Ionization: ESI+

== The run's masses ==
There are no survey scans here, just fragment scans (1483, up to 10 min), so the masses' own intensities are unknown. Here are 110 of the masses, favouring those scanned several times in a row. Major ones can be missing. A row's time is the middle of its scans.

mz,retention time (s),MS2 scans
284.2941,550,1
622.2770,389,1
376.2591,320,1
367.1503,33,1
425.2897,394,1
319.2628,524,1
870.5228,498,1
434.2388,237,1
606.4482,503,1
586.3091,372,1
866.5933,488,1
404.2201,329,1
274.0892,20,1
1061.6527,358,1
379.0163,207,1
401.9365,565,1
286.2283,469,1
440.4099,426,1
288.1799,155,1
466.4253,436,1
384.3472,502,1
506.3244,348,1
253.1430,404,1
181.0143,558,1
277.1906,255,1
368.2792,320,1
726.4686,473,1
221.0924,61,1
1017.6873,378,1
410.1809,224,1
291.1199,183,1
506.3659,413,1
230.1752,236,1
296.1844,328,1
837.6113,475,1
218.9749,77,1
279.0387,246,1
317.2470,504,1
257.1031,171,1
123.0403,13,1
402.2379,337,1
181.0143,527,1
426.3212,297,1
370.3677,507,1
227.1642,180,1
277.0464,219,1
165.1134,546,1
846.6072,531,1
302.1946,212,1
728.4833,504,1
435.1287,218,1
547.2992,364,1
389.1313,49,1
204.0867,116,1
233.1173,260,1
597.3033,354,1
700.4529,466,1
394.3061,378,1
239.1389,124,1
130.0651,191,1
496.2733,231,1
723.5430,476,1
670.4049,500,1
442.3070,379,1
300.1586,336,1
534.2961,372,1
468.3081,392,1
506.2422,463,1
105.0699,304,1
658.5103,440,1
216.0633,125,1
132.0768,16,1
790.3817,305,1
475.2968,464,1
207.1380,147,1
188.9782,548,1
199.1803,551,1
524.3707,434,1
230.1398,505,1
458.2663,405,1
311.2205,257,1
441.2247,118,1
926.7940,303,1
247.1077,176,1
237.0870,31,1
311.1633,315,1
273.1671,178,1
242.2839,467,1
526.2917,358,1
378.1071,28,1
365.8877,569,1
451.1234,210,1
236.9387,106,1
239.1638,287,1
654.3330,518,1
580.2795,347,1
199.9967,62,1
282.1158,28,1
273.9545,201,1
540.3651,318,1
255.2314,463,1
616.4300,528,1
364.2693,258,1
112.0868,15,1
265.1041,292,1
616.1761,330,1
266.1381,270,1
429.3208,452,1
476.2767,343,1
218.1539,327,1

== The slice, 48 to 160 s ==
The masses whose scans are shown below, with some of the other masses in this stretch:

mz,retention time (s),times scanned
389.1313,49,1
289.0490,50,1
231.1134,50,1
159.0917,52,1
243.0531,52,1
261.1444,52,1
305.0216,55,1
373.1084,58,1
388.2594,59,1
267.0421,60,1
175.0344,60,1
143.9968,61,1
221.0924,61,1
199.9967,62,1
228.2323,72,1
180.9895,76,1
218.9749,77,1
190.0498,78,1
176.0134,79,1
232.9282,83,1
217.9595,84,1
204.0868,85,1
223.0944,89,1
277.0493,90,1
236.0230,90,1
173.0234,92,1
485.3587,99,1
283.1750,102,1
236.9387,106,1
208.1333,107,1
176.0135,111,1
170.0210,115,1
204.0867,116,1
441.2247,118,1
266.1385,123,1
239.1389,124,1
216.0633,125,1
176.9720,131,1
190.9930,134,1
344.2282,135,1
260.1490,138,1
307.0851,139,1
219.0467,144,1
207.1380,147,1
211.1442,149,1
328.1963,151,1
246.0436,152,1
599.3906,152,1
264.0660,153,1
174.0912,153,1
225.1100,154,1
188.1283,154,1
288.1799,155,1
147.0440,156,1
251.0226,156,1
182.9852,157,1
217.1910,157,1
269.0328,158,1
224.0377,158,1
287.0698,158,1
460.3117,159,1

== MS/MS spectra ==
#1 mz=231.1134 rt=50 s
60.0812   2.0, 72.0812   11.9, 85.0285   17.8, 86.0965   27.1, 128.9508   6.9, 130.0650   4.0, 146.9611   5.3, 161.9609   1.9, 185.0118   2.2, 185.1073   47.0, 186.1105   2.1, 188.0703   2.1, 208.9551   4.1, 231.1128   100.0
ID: Tentative composition C13H15N2O2+. A better scan would help confirm this.
Structure candidates for C13H14N2O2 [M+H]+, most likely first: Tetrahydroharman-3-carboxylic acid, CC1NC(C(=O)O)Cc2c1[nH]c1ccccc21 0.18; other 0.82
Peaks: 60.0812: C3H10N+ (loss of C10H5NO2); 72.0812: C4H10N+ (loss of C9H5NO2); 85.0285: C4H5O2+ (loss of C9H10N2); 130.0650: C9H8N+ (loss of C4H7NO2); 185.1073: C12H13N2+ (loss of CH2O2); 188.0703: C11H10NO2+ (loss of C2H5N); 231.1128: C13H15N2O2+ precursor

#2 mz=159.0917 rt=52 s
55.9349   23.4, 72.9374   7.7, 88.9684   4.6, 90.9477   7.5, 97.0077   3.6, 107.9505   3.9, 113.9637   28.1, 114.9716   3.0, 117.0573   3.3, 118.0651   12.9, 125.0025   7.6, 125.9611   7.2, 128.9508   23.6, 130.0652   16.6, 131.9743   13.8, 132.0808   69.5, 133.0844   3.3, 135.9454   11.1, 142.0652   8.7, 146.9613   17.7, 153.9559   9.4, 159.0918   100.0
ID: The ion is C10H11N2+.

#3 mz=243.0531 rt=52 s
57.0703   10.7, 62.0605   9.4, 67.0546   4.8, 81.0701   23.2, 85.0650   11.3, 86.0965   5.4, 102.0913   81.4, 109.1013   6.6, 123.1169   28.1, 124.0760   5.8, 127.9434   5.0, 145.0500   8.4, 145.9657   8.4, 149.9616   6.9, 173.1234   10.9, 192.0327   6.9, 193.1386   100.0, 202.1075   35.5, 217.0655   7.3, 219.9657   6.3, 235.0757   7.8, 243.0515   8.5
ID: Tentative composition C11H12KN2O2+. Another ion of the same compound would help confirm this.

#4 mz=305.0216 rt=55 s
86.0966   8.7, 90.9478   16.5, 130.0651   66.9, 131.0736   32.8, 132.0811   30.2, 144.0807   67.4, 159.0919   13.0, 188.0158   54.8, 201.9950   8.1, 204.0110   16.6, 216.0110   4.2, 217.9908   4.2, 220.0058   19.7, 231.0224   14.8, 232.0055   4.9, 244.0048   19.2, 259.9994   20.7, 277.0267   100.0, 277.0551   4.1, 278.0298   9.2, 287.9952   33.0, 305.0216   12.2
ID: Likely iron adduct ion: FeC12H13N2O4+.

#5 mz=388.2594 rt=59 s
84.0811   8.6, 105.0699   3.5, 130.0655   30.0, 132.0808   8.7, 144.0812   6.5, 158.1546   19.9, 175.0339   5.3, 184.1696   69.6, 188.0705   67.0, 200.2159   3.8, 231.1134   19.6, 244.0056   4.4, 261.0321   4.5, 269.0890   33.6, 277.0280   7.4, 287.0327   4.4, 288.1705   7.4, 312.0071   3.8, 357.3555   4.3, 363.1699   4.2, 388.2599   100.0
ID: Likely formula C22H33N3O3 ([M+H]+, ion C22H34N3O3+).
Structure candidates for C22H33N3O3 [M+H]+, most likely first: CC1(C)CC(O)CC(C)(C)N1CCNC(Cc1c[nH]c2ccccc12)C(=O)O (in silico) 0.22; other 0.78
Peaks: 84.0811: C5H10N+; 105.0699: C8H9+; 130.0655: C9H8N+; 132.0808: C9H10N+; 144.0812: C10H10N+; 158.1546: C9H20NO+; 184.1696: C11H22NO+; 188.0705: C11H10NO2+; 231.1134: C13H15N2O2+ (loss of C9H19NO); 288.1705: C16H22N3O2+ (loss of C6H12O); 388.2599: C22H34N3O3+ precursor

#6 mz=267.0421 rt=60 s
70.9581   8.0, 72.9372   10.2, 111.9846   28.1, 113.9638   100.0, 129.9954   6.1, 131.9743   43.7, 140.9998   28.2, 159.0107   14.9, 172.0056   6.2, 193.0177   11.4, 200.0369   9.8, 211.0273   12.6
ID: Likely iron adduct ion: FeC10H15N2O3+.

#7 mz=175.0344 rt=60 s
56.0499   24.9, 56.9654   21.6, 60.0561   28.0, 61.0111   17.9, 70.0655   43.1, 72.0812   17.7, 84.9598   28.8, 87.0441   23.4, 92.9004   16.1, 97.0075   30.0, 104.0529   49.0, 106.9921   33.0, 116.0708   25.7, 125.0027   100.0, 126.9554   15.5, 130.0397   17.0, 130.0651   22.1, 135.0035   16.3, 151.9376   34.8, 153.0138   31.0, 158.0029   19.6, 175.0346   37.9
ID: Reads as inorganic or metal-containing ion. A better scan would help confirm this.

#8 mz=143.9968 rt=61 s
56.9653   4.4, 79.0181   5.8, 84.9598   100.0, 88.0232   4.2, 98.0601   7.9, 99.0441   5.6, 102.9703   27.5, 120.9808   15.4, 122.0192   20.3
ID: Reads as inorganic or metal-containing ion.

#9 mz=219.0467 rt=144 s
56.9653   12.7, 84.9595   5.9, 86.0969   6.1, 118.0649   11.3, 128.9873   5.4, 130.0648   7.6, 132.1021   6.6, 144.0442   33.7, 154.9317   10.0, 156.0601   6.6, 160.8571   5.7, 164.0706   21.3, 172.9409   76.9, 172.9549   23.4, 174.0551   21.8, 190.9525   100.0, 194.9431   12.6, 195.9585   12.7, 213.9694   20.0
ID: Reads as inorganic or metal-containing ion.

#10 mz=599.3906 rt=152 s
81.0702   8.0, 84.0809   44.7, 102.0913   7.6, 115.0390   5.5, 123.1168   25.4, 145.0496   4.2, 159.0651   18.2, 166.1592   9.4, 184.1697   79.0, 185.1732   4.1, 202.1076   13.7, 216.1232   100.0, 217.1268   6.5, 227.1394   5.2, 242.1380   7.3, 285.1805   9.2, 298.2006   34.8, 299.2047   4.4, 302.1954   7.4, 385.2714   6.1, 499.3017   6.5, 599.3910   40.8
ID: Tentative composition C31H55N2O9+.
Peaks: 81.0702: C6H9+; 84.0809: C5H10N+; 102.0913: C5H12NO+; 115.0390: C5H7O3+; 123.1168: C9H15+; 145.0496: C6H9O4+; 159.0651: C7H11O4+; 166.1592: C11H20N+; 184.1697: C11H22NO+; 202.1076: C9H16NO4+; 216.1232: C10H18NO4+; 227.1394: C11H19N2O3+; 242.1380: C12H20NO4+; 285.1805: C14H25N2O4+; 298.2006: C16H28NO4+; 302.1954: C15H28NO5+; 385.2714: C20H37N2O5+; 499.3017: C25H43N2O8+ (loss of C6H12O); 599.3910: C31H55N2O9+ precursor

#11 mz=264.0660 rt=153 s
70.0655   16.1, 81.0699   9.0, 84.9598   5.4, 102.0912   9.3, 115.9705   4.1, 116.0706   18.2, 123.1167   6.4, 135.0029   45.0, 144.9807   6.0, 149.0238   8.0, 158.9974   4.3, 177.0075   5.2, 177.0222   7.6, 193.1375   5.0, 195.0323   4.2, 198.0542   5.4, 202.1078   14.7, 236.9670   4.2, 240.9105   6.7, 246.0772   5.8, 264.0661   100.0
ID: Fragments with one fitting formula: 116.0706 C5H10NO2+, 102.0912 C5H12NO+, 81.0699 C6H9+, 70.0655 C4H8N+. Possible markers: 70.0655 (proline immonium).

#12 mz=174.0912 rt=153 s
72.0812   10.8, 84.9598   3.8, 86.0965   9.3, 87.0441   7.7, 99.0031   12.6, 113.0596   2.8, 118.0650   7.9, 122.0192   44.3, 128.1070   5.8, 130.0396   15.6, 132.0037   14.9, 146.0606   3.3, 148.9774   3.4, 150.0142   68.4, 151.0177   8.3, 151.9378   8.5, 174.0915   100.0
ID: Fragments with one fitting formula: 130.0396 C7H4N3+, 118.0650 C8H8N+, 72.0812 C4H10N+.

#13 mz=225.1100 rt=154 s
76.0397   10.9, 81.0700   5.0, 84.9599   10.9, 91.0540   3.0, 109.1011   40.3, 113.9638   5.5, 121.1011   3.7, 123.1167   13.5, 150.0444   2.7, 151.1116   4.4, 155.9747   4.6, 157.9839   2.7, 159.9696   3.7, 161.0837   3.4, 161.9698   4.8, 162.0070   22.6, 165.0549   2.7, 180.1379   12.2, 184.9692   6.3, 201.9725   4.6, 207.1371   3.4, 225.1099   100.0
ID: The ion is C10H18NaO4+. Another ion of the same compound would help confirm this.

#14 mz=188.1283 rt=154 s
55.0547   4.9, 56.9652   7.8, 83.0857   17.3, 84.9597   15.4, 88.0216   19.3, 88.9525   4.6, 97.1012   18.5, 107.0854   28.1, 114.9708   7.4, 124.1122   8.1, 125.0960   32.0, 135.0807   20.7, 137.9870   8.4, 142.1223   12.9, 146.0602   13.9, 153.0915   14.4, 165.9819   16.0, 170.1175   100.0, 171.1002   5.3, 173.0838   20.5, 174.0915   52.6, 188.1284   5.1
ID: Tentatively 9-amino-9-oxononanoic acid, NC(=O)CCCCCCCC(=O)O (C9H17NO3, [M+H]+). Class: Fatty Acyls.
Structure candidates for C9H17NO3 [M+H]+, most likely first: 9-amino-9-oxononanoic acid, NC(=O)CCCCCCCC(=O)O 0.56; other 0.44
Peaks: 55.0547: C4H7+ (loss of C5H11NO3); 83.0857: C6H11+ (loss of C3H7NO3); 97.1012: C7H13+ (loss of C2H5NO3); 107.0854: C8H11+; 124.1122: C8H14N+ (loss of CH2O2 + H2O); 125.0960: C8H13O+ (loss of CH5NO2); 135.0807: C9H11O+ (loss of 2 H2O + NH3); 142.1223: C8H16NO+ (loss of CH2O2); 153.0915: C9H13O2+ (loss of H2O + NH3); 170.1175: C9H16NO2+ (loss of H2O); 188.1284: C9H18NO3+ precursor

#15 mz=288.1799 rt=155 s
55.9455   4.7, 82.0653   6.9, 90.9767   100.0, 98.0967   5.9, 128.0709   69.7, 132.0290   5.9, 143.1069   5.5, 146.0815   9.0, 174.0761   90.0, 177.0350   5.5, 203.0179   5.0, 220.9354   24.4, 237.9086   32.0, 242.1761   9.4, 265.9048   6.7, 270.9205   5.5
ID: Fragments with one fitting formula: 146.0815 C6H12NO3+, 143.1069 C8H15O2+, 128.0709 C6H10NO2+, 98.0967 C6H12N+, 82.0653 C5H8N+.

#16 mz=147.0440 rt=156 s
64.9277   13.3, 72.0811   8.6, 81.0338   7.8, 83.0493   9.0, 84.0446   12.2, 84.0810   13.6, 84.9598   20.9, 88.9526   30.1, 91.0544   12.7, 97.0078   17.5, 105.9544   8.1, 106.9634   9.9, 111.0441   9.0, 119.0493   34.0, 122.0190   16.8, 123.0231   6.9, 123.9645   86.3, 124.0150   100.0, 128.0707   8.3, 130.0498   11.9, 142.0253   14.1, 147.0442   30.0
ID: Neutral losses: CO to 119.0493. Fragments with one fitting formula: 91.0544 C7H7+, 84.0810 C5H10N+, 84.0446 C4H6NO+, 83.0493 C5H7O+, 81.0338 C5H5O+, 72.0811 C4H10N+.

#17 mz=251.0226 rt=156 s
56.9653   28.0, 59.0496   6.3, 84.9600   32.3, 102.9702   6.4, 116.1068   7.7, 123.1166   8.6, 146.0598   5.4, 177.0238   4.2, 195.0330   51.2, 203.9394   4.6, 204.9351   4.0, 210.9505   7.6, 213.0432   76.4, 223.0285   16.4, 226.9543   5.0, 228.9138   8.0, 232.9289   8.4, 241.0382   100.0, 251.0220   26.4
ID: Likely calcium adduct ion: CaC10H11O5+.

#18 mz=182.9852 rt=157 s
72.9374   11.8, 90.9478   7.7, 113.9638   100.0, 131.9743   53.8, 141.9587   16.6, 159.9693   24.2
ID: Reads as inorganic or metal-containing ion.

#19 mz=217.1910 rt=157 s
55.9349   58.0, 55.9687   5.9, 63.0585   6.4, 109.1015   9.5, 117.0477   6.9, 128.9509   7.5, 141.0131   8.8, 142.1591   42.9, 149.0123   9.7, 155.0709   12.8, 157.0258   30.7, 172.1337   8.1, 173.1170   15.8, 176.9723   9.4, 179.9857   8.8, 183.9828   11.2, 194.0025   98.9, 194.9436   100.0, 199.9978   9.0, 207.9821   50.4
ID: Tentative composition C11H25N2O2+. Another ion of the same compound would help confirm this. Much of the strong signal is not assigned to this ion.

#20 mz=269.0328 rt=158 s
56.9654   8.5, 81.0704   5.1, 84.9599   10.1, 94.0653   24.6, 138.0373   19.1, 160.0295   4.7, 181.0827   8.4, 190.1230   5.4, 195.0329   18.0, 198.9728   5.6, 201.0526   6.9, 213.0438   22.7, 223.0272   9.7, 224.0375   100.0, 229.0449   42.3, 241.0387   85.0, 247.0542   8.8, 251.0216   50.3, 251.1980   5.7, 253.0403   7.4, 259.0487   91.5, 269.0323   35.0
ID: Neutral losses: H2O to 251.0216, CO to 241.0387, C2H2O3 to 195.0329. Fragments with one fitting formula: 94.0653 C6H8N+, 81.0704 C6H9+.

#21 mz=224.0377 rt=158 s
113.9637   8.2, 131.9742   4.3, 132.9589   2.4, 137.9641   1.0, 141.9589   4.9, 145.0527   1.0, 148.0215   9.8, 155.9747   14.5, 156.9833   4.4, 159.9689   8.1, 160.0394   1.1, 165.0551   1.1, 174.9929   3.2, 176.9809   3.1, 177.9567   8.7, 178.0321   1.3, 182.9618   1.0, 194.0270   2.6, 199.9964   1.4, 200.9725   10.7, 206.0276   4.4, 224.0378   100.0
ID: Reads as inorganic or metal-containing ion.

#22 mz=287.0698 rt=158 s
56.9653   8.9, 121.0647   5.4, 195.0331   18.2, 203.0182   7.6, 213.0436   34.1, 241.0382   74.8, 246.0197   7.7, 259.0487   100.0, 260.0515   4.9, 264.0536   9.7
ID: Reads as metal adduct ion.

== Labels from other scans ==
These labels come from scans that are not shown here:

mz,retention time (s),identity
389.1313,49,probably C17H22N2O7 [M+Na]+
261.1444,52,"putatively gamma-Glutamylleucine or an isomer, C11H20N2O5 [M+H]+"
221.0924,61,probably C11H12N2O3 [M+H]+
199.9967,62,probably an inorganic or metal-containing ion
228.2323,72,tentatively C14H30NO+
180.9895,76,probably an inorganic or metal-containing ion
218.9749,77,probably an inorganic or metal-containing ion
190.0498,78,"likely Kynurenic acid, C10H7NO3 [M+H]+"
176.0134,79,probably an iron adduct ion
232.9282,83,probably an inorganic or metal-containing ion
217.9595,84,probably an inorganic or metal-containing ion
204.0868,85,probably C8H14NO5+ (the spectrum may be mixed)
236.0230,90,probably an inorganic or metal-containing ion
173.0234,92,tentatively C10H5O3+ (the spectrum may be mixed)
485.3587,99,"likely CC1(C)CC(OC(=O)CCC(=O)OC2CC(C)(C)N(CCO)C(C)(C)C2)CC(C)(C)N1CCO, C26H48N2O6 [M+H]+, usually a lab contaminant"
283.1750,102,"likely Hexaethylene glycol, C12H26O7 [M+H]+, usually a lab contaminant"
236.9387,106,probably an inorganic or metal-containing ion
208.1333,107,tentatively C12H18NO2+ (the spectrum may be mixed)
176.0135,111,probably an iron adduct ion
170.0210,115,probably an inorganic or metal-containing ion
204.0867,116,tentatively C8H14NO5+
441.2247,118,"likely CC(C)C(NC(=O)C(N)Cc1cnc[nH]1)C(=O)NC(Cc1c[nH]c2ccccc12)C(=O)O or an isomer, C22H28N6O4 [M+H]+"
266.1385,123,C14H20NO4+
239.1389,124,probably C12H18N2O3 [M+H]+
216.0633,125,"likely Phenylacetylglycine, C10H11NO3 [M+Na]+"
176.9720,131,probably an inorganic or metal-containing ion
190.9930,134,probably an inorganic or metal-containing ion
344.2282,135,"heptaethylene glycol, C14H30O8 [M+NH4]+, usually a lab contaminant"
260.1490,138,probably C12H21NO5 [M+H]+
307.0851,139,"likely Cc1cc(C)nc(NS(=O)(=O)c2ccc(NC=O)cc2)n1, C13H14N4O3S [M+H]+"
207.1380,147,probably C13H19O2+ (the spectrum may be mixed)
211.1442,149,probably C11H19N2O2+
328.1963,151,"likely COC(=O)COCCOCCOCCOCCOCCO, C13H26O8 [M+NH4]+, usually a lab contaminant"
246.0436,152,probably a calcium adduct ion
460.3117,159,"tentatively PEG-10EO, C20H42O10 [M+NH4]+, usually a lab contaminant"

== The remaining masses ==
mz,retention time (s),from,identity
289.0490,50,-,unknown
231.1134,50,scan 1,tentatively C13H15N2O2+
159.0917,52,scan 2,probably C10H11N2+
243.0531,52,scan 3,tentatively C11H12KN2O2+
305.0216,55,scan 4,probably an iron adduct ion
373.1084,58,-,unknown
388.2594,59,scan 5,probably C22H33N3O3 [M+H]+
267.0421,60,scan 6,probably an iron adduct ion
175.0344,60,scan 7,probably an inorganic or metal-containing ion
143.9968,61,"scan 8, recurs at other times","probably an inorganic or metal-containing ion (perhaps background, or a peak's tail)"
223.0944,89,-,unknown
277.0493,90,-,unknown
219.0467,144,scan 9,probably an inorganic or metal-containing ion
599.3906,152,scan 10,tentatively C31H55N2O9+
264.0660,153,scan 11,unknown
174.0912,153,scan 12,unknown
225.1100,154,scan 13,probably C10H18NaO4+
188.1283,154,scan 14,"tentatively 9-amino-9-oxononanoic acid, C9H17NO3 [M+H]+"
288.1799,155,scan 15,unknown
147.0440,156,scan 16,unknown
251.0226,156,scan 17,probably a calcium adduct ion
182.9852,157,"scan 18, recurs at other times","probably an inorganic or metal-containing ion (perhaps background, or a peak's tail)"
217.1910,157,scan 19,tentatively C11H25N2O2+ (the spectrum may be mixed)
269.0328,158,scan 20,unknown
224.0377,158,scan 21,probably an inorganic or metal-containing ion
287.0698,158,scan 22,probably a metal adduct ion